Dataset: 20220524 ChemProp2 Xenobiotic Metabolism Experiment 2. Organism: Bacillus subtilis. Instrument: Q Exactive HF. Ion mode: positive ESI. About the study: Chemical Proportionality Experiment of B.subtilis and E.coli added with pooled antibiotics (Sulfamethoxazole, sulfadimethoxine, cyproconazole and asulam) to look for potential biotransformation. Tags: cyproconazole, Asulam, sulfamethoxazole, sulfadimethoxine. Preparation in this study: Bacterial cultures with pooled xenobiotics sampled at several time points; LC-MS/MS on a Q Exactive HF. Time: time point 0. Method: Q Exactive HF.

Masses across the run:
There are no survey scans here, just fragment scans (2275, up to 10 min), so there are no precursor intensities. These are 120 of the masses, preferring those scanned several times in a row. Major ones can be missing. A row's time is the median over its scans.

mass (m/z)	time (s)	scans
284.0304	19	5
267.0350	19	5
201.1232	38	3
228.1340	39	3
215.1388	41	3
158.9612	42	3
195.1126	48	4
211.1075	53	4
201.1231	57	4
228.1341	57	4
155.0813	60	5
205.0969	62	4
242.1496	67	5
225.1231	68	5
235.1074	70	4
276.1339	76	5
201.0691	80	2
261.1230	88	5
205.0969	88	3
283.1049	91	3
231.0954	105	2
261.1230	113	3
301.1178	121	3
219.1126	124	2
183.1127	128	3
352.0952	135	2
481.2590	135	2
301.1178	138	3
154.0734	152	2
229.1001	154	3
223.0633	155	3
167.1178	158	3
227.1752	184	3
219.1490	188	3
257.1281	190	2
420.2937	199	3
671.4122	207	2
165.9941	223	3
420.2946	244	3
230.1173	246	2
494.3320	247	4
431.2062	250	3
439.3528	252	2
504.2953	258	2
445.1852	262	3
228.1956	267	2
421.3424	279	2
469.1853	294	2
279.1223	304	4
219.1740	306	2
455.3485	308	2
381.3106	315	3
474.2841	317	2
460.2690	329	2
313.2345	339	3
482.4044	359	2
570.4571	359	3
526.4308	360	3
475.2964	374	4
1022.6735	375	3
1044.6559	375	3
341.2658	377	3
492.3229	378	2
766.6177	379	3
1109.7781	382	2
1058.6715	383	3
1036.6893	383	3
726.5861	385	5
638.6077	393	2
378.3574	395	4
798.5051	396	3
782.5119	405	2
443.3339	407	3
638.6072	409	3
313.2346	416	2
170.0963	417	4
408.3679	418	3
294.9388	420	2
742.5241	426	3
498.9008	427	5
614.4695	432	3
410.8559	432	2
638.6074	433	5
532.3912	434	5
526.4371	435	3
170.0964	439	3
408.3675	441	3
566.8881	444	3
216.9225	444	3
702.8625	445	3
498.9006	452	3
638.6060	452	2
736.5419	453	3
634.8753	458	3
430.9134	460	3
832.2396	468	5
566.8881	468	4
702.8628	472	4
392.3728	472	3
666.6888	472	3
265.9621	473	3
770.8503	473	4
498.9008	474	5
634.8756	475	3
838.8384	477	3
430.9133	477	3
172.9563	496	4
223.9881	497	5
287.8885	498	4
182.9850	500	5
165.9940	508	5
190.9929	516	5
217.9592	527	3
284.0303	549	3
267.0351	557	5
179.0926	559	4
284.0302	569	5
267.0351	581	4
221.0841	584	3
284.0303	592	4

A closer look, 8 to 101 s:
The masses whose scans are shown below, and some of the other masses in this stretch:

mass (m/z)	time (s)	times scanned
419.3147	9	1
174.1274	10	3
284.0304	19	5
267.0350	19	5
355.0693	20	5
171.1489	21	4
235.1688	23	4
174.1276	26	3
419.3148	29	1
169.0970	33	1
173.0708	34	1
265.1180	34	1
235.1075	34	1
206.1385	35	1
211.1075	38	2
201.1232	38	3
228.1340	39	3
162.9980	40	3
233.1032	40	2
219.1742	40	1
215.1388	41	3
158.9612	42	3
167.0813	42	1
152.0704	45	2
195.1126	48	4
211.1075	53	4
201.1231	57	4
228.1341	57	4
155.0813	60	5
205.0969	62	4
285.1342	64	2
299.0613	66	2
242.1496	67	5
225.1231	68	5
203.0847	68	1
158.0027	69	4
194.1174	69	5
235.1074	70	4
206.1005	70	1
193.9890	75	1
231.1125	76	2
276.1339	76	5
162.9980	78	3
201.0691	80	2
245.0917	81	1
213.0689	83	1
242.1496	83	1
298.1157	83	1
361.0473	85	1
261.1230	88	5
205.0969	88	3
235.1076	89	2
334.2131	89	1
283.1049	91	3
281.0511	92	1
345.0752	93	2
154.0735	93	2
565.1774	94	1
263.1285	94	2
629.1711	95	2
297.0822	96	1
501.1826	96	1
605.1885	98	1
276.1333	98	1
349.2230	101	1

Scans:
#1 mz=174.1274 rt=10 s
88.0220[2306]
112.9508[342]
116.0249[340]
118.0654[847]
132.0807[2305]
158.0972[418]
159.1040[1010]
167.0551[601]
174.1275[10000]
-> Ion formula C12H16N+; adduct and structure open.
Assigned peaks:
174.1275 = C12H16N+ precursor
159.1040 = C11H13N+•
158.0972 = C11H12N+ (loss of CH4)
132.0807 = C9H10N+ (loss of C3H6)
118.0654 = C8H8N+ (loss of C4H8)

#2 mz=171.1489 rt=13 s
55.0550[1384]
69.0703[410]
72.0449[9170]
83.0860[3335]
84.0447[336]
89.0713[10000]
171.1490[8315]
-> Likely formula C9H18N2O ([M+H]+, ion C9H19N2O+).
Assigned peaks:
171.1490 = C9H19N2O+ precursor
89.0713 = C3H9N2O+ (loss of C6H10)
83.0860 = C6H11+ (loss of C3H8N2O)
72.0449 = C3H6NO+ (loss of C6H13N)
69.0703 = C5H9+ (loss of C4H10N2O)
55.0550 = C4H7+ (loss of C5H12N2O)
Structure candidates for C9H18N2O [M+H]+, most likely first:
0.28 3-Cyclohexyl-1,1-dimethylurea, CN(C)C(=O)NC1CCCCC1
0.72 something else

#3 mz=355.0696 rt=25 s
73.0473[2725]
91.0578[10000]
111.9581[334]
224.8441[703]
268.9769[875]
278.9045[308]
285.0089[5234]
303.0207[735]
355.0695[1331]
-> Likely siloxane background ion.

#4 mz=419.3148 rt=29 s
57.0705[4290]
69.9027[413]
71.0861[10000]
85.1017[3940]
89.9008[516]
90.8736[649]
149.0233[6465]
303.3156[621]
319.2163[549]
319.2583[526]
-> Likely formula C26H42O4 ([M+H]+, ion C26H43O4+). Class: Benzene and substituted derivatives.
Assigned peaks:
149.0233 = C8H5O3+
85.1017 = C6H13+
71.0861 = C5H11+
57.0705 = C4H9+

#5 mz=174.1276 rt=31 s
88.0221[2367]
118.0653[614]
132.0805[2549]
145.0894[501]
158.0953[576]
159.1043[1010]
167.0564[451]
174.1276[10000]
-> Likely 2,2,4-Trimethyl-1,2-dihydroquinoline, CC1=CC(C)(C)Nc2ccccc21 or a close isomer (C12H15N, [M+H]+).
Assigned peaks:
174.1276 = C12H16N+ precursor
159.1043 = C11H13N+•
145.0894 = C10H11N+•
132.0805 = C9H10N+ (loss of C3H6)
118.0653 = C8H8N+ (loss of C4H8)
Structure candidates for C12H15N [M+H]+, most likely first:
0.42 2,2,4-Trimethyl-1,2-dihydroquinoline, CC1=CC(C)(C)Nc2ccccc21
0.58 something else

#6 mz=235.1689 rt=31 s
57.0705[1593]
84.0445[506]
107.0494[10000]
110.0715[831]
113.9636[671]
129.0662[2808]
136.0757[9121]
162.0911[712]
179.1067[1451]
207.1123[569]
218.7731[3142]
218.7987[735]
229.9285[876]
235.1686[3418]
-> Ion formula C15H23O2+; adduct and structure open. A better scan would help confirm this.

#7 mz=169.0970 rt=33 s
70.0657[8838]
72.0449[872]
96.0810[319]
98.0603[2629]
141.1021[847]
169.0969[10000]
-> [M+H]+ of C8H12N2O2; a weak lead is Cyclo(-Ala-Pro), CC1N=C(O)C2CCCN2C1=O or something close to it. Class: Carboxylic acids and derivatives.
Assigned peaks:
169.0969 = C8H13N2O2+ precursor
141.1021 = C7H13N2O+ (loss of CO)
98.0603 = C5H8NO+ (loss of C3H5NO)
72.0449 = C3H6NO+ (loss of C5H7NO)
70.0657 = C4H8N+ (loss of C4H5NO2)
Structure candidates for C8H12N2O2 [M+H]+, most likely first:
0.42 Cyclo(-Ala-Pro), CC1N=C(O)C2CCCN2C1=O
0.58 something else

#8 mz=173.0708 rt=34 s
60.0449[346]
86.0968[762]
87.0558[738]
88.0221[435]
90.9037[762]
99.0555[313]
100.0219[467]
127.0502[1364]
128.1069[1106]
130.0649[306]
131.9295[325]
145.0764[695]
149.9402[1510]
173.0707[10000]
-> Losses from the precursor: CO to 145.0764, HNCO to 130.0649. Low-mass fragments fit 145.0764 C9H9N2+, 130.0649 C9H8N+. Commonly read as 130.0649 (indole methylene), though other structures fit. No formula scored well. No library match.

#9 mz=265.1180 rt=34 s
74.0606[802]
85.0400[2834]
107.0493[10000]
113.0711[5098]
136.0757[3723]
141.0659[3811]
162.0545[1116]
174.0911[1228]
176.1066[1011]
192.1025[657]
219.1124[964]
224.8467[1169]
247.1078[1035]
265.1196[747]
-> [M+H]+ of C13H16N2O4; a weak lead is CC(O)C1NC(=O)C(Cc2ccc(O)cc2)NC1=O or something close to it. Class: Carboxylic acids and derivatives.
Assigned peaks:
265.1196 = C13H17N2O4+ precursor
247.1078 = C13H15N2O3+ (loss of H2O)
219.1124 = C12H15N2O2+ (loss of CH2O2)
192.1025 = C11H14NO2+ (loss of C2H3NO2)
176.1066 = C11H14NO+ (loss of C2H3NO3)
174.0911 = C11H12NO+ (loss of C2H5NO3)
162.0545 = C9H8NO2+ (loss of C4H9NO2)
141.0659 = C6H9N2O2+ (loss of C7H8O2)
136.0757 = C8H10NO+ (loss of C5H7NO3)
113.0711 = C5H9N2O+ (loss of C8H8O3)
107.0493 = C7H7O+ (loss of C6H10N2O3)
85.0400 = C3H5N2O+ (loss of C10H12O3)
74.0606 = C3H8NO+ (loss of C10H9NO3)

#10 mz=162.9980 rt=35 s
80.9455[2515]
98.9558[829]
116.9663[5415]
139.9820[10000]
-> Likely inorganic or metal-containing ion.

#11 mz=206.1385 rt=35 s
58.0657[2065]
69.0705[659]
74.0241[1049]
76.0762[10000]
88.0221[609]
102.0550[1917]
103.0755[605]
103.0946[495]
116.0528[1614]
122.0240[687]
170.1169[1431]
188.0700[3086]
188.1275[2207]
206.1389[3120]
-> [M+H]+ of C9H19NO4, probably Dexpanthenol, CC(C)(CO)C(O)C(=O)NCCCO. Class: Fatty Acyls.
Assigned peaks:
206.1389 = C9H20NO4+ precursor
188.1275 = C9H18NO3+ (loss of H2O)
170.1169 = C9H16NO2+ (loss of 2 H2O)
103.0755 = C5H11O2+ (loss of C4H9NO2)
102.0550 = C4H8NO2+ (loss of C5H12O2)
76.0762 = C3H10NO+ (loss of C6H10O3)
74.0241 = C2H4NO2+ (loss of C7H16O2)
69.0705 = C5H9+ (loss of C4H11NO4)
58.0657 = C3H8N+ (loss of C6H12O4)
Structure candidates for C9H19NO4 [M+H]+, most likely first:
0.79 Dexpanthenol, CC(C)(CO)C(O)C(=O)NCCCO
0.21 something else

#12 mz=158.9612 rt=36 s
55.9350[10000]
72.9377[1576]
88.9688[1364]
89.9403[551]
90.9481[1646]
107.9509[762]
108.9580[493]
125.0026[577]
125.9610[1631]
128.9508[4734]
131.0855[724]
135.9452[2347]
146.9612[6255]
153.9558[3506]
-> Likely inorganic or metal-containing ion.

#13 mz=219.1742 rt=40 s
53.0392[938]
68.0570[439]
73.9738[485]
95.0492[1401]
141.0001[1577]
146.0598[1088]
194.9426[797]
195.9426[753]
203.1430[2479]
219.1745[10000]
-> Best ion formula, uncertain: C15H23O+. This spectrum alone may not be enough to confirm it.

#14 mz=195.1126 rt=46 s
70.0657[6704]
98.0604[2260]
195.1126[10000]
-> [M+H]+ of C10H14N2O2; a weak lead is O=C1C2CCCN2C(=O)C2CCCN12 or something close to it. Class: Carboxylic acids and derivatives.
Assigned peaks:
195.1126 = C10H15N2O2+ precursor
98.0604 = C5H8NO+ (loss of C5H7NO)
70.0657 = C4H8N+ (loss of C6H7NO2)

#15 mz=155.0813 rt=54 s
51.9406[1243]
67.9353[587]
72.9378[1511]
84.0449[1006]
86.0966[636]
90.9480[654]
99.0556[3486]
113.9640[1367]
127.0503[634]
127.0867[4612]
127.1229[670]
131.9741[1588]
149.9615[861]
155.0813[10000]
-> Best ion formula, uncertain: C7H11N2O2+.

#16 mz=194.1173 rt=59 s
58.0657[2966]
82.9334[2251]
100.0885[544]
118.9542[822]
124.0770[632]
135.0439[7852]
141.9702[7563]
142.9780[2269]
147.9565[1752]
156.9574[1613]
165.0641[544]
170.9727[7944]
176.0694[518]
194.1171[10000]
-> Ion formula C11H16NO2+; adduct and structure open. A better scan would help confirm this. Some main peaks are unassigned, so the spectrum may be mixed.

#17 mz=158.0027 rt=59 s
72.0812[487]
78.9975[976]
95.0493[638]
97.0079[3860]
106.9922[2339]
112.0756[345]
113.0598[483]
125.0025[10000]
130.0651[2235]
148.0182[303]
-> No formula scored well. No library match.

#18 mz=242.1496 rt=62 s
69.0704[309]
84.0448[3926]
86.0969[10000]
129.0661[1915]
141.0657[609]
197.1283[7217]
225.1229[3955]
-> [M+H]+ of C11H19N3O3; a weak lead is CC(C)CC1NC(=O)C(CCC(N)=O)NC1=O or something close to it. Class: Carboxylic acids and derivatives.
Assigned peaks:
225.1229 = C11H17N2O3+ (loss of NH3)
197.1283 = C10H17N2O2+ (loss of CH3NO)
141.0657 = C6H9N2O2+ (loss of C5H11NO)
129.0661 = C5H9N2O2+ (loss of C6H11NO)
86.0969 = C5H12N+ (loss of C6H8N2O3)
84.0448 = C4H6NO+ (loss of C7H14N2O2)

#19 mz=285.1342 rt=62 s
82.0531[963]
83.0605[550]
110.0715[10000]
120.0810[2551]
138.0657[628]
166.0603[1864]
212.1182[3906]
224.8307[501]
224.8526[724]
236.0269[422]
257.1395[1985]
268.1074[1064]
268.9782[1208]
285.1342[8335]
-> Likely CYCLO(-HIS-PHE), O=C1NC(Cc2cnc[nH]2)C(=O)NC1Cc1ccccc1 or a close isomer (C15H16N4O2, [M+H]+). Class: Carboxylic acids and derivatives.
Assigned peaks:
285.1342 = C15H17N4O2+ precursor
268.1074 = C15H14N3O2+ (loss of NH3)
257.1395 = C14H17N4O+ (loss of CO)
212.1182 = C13H14N3+ (loss of C2H3NO2)
166.0603 = C7H8N3O2+ (loss of C8H9N)
138.0657 = C6H8N3O+ (loss of C9H9NO)
120.0810 = C8H10N+ (loss of C7H7N3O2)
110.0715 = C5H8N3+ (loss of C10H9NO2)
83.0605 = C4H7N2+

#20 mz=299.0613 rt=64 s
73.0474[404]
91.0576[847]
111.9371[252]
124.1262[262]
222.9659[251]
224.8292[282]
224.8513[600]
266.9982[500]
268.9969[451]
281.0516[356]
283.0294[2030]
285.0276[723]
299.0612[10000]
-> Likely metal adduct ion.

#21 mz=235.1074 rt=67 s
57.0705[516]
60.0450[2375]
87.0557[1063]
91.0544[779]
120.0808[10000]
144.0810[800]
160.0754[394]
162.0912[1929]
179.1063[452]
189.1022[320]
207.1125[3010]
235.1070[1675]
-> [M+H]+ of C12H14N2O3; a weak lead is CYCLO(-PHE-SER), O=C1NC(Cc2ccccc2)C(=O)NC1CO or something close to it. Class: Carboxylic acids and derivatives.
Assigned peaks:
235.1070 = C12H15N2O3+ precursor
207.1125 = C11H15N2O2+ (loss of CO)
179.1063 = C11H15O2+ (loss of CN2O)
162.0912 = C10H12NO+ (loss of C2H3NO2)
144.0810 = C10H10N+ (loss of C2H5NO3)
120.0808 = C8H10N+ (loss of C4H5NO3)
91.0544 = C7H7+ (loss of C5H8N2O3)
87.0557 = C3H7N2O+ (loss of C9H8O2)
60.0450 = C2H6NO+ (loss of C10H9NO2)
57.0705 = C4H9+ (loss of C8H6N2O3)

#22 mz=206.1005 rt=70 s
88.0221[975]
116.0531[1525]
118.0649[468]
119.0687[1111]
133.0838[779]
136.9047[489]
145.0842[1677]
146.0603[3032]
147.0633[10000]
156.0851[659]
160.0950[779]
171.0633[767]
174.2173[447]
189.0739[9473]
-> Ion formula C11H13N2O2+; adduct and structure open. The selected precursor is its M+1 isotope peak.

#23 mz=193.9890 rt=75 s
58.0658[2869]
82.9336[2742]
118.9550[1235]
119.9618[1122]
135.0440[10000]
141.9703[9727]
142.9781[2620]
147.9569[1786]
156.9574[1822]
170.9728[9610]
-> Likely inorganic or metal-containing ion.

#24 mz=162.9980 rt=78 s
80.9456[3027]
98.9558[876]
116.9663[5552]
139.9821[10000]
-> Likely inorganic or metal-containing ion.

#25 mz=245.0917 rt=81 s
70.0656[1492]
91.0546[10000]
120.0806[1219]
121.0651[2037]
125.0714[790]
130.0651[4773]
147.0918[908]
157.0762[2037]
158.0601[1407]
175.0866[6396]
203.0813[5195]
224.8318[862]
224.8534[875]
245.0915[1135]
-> Ion formula C13H13N2O3+; adduct and structure open. Possibly formed in the source.
Assigned peaks:
245.0915 = C13H13N2O3+ precursor
203.0813 = C11H11N2O2+ (loss of C2H2O)
175.0866 = C10H11N2O+ (loss of C3H2O2)
158.0601 = C10H8NO+ (loss of C3H5NO2)
157.0762 = C10H9N2+ (loss of C3H4O3)
147.0918 = C9H11N2+ (loss of C4H2O3)
130.0651 = C9H8N+ (loss of C4H5NO3)
125.0714 = C6H9N2O+ (loss of C7H4O2)
121.0651 = C8H9O+ (loss of C5H4N2O2)
120.0806 = C8H10N+ (loss of C5H3NO3)
91.0546 = C7H7+ (loss of C6H6N2O3)
70.0656 = C4H8N+ (loss of C9H5NO3)

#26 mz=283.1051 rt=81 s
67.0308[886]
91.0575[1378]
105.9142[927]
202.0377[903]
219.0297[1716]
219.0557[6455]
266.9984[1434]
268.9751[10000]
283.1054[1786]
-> Ion formula C14H16N2NaO3+; adduct and structure open. This ion alone may not settle the call. Some main peaks are unassigned, so the spectrum may be mixed.

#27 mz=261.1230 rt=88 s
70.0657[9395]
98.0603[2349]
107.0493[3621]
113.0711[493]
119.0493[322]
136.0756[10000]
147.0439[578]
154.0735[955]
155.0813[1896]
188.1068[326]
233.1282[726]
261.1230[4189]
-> C14H16N2O3, seen as [M+H]+. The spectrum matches cyclo(tyrosyl-prolyl), O=C1C(Cc2ccc(O)cc2)N=C(O)C2CCCN12 (MSI level 2). Class: Carboxylic acids and derivatives.
Assigned peaks:
261.1230 = C14H17N2O3+ precursor
233.1282 = C13H17N2O2+ (loss of CO)
188.1068 = C12H14NO+ (loss of C2H3NO2)
155.0813 = C7H11N2O2+ (loss of C7H6O)
147.0439 = C9H7O2+ (loss of C5H10N2O)
136.0756 = C8H10NO+ tyrosine immonium
119.0493 = C8H7O+ (loss of C6H10N2O2)
113.0711 = C5H9N2O+ (loss of C9H8O2)
107.0493 = C7H7O+ hydroxybenzyl
98.0603 = C5H8NO+ (loss of C9H9NO2)
70.0657 = C4H8N+ pyrrolinium (proline/pyrrolidine immonium)

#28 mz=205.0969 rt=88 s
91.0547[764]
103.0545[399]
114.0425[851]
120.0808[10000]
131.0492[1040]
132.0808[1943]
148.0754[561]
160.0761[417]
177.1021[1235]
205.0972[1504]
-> [M+H]+ of C11H12N2O2; a weak lead is O=C1CNC(=O)C(Cc2ccccc2)N1 or something close to it. Class: Carboxylic acids and derivatives.
Assigned peaks:
205.0972 = C11H13N2O2+ precursor
177.1021 = C10H13N2O+ (loss of CO)
160.0761 = C10H10NO+ (loss of CH3NO)
148.0754 = C9H10NO+ (loss of C2H3NO)
132.0808 = C9H10N+ (loss of C2H3NO2)
131.0492 = C9H7O+ (loss of C2H6N2O)
120.0808 = C8H10N+ (loss of C3H3NO2)
91.0547 = C7H7+ (loss of C4H6N2O2)

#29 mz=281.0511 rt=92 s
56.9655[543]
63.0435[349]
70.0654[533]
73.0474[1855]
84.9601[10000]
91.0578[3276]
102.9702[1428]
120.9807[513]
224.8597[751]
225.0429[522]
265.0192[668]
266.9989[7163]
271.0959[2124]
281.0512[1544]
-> Likely siloxane background ion.

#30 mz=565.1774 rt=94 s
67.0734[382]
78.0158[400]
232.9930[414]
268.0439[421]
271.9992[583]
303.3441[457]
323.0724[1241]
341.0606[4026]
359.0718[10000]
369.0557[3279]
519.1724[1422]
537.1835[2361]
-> Losses from the precursor: CO to 537.1835, CH2O2 to 519.1724. No formula scored well. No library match.

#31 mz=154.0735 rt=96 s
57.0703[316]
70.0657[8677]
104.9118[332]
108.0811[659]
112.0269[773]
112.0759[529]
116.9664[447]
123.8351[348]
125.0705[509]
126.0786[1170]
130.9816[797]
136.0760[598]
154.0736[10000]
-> Losses from the precursor: CO to 126.0786. Low-mass fragments fit 125.0705 C6H9N2O+, 112.0759 C6H10NO+, 108.0811 C7H10N+. No formula scored well. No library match.

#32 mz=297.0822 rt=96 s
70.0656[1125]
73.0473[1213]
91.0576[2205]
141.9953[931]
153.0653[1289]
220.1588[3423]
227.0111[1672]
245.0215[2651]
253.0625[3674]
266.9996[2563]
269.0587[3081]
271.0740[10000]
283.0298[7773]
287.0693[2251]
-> Low-mass fragments fit 70.0656 C4H8N+. No formula scored well. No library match.

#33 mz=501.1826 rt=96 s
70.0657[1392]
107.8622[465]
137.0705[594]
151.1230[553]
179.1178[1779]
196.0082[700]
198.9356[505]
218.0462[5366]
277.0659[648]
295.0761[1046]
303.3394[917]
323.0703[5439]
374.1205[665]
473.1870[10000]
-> Low-mass fragments fit 151.1230 C9H15N2+, 137.0705 C7H9N2O+. No formula scored well. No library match.

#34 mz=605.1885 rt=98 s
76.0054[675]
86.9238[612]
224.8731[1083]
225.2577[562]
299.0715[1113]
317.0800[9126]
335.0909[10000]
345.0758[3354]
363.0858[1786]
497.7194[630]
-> Tentative formulas, best first: C33H30N2NaO8+, score 0.31; C30H34KN2O9+, score 0.17. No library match.

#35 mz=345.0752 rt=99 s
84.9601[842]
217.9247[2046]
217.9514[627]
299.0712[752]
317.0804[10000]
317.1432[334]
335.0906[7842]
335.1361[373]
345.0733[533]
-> Best ion formula, uncertain: C21H13O5+.
Assigned peaks:
345.0733 = C21H13O5+ precursor
317.0804 = C20H13O4+ (loss of CO)
299.0712 = C20H11O3+ (loss of CH2O2)

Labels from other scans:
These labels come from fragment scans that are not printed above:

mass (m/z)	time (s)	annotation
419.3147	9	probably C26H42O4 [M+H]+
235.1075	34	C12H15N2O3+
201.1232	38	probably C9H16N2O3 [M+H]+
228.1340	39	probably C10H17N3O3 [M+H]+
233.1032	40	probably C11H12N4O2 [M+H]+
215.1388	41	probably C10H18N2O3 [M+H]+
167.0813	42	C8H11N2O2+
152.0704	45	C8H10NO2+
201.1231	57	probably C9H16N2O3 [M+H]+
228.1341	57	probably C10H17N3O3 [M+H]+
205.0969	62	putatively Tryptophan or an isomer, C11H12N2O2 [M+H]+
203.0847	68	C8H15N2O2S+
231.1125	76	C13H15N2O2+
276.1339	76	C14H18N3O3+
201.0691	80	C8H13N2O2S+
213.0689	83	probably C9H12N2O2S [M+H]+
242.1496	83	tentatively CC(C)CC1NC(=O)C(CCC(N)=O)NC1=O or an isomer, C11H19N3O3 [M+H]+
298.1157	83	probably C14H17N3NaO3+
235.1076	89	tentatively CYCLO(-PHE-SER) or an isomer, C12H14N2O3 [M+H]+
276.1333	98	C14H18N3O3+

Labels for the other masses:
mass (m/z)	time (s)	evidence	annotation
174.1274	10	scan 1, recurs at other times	C12H16N+ (perhaps background, or a peak's tail)
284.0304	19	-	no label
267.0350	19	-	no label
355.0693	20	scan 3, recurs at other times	probably a siloxane background ion (perhaps background, or a peak's tail)
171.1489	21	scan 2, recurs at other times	probably C9H18N2O [M+H]+ (perhaps background, or a peak's tail)
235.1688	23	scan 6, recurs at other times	probably C15H23O2+ (perhaps background, or a peak's tail)
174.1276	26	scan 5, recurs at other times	likely 2,2,4-Trimethyl-1,2-dihydroquinoline or an isomer, C12H15N [M+H]+, usually a lab contaminant (perhaps background, or a peak's tail)
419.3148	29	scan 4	probably C26H42O4 [M+H]+
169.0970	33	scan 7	tentatively Cyclo(-Ala-Pro) or an isomer, C8H12N2O2 [M+H]+
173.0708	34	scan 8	no label
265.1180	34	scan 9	tentatively CC(O)C1NC(=O)C(Cc2ccc(O)cc2)NC1=O or an isomer, C13H16N2O4 [M+H]+
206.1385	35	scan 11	likely Dexpanthenol, C9H19NO4 [M+H]+
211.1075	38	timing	probably [M+H-NH3]+ of the molecule that gives 228.1340 (C10H17N3O3)
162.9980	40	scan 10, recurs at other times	probably an inorganic or metal-containing ion (perhaps background, or a peak's tail)
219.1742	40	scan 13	tentatively C15H23O+
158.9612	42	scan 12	probably an inorganic or metal-containing ion
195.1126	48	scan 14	tentatively O=C1C2CCCN2C(=O)C2CCCN12 or an isomer, C10H14N2O2 [M+H]+
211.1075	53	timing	probably [M+H-NH3]+ of the molecule that gives 228.1341 (C10H17N3O3)
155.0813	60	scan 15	tentatively C7H11N2O2+
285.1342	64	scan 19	likely CYCLO(-HIS-PHE) or an isomer, C15H16N4O2 [M+H]+
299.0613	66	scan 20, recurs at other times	probably a metal adduct ion (perhaps background, or a peak's tail)
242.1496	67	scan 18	tentatively CC(C)CC1NC(=O)C(CCC(N)=O)NC1=O or an isomer, C11H19N3O3 [M+H]+
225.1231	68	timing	probably [M+H-NH3]+ of the molecule that gives 242.1496 (tentatively CC(C)CC1NC(=O)C(CCC(N)=O)NC1=O or an isomer)
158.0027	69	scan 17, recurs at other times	no label (perhaps background, or a peak's tail)
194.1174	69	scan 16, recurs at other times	probably C11H16NO2+ (the spectrum may be mixed) (perhaps background, or a peak's tail)
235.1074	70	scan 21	tentatively CYCLO(-PHE-SER) or an isomer, C12H14N2O3 [M+H]+
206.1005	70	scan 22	perhaps an isotope peak of C11H13N2O2+
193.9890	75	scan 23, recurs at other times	probably an inorganic or metal-containing ion (perhaps background, or a peak's tail)
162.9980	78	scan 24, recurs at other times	probably an inorganic or metal-containing ion (perhaps background, or a peak's tail)
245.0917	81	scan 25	C13H13N2O3+
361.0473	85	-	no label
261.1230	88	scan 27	putatively cyclo(tyrosyl-prolyl), C14H16N2O3 [M+H]+
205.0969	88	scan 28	tentatively O=C1CNC(=O)C(Cc2ccccc2)N1 or an isomer, C11H12N2O2 [M+H]+
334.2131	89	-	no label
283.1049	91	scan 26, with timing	probably [M+Na]+ of the molecule that gives 261.1230 (putatively cyclo(tyrosyl-prolyl))
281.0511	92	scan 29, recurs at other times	probably a siloxane background ion (perhaps background, or a peak's tail)
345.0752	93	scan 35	tentatively C21H13O5+
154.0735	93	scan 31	no label
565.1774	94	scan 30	no label
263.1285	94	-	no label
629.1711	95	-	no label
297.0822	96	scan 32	no label
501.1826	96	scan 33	no label
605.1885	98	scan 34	no label
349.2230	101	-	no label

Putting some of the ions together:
- At 39 s, 2 masses probably come from one molecule, C10H17N3O3: 228.1340 [M+H]+ and 211.1075 [M+H-NH3]+.
- At 57 s, 2 masses probably come from one molecule, C10H17N3O3: 228.1341 [M+H]+ and 211.1075 [M+H-NH3]+.
- At 67 s, 2 masses probably come from one molecule, tentatively CC(C)CC1NC(=O)C(CCC(N)=O)NC1=O or an isomer (C11H19N3O3): 242.1496 [M+H]+ and 225.1231 [M+H-NH3]+.
- At 88 s, 2 masses probably come from one molecule, putatively cyclo(tyrosyl-prolyl) (C14H16N2O3): 261.1230 [M+H]+ and 283.1049 [M+Na]+.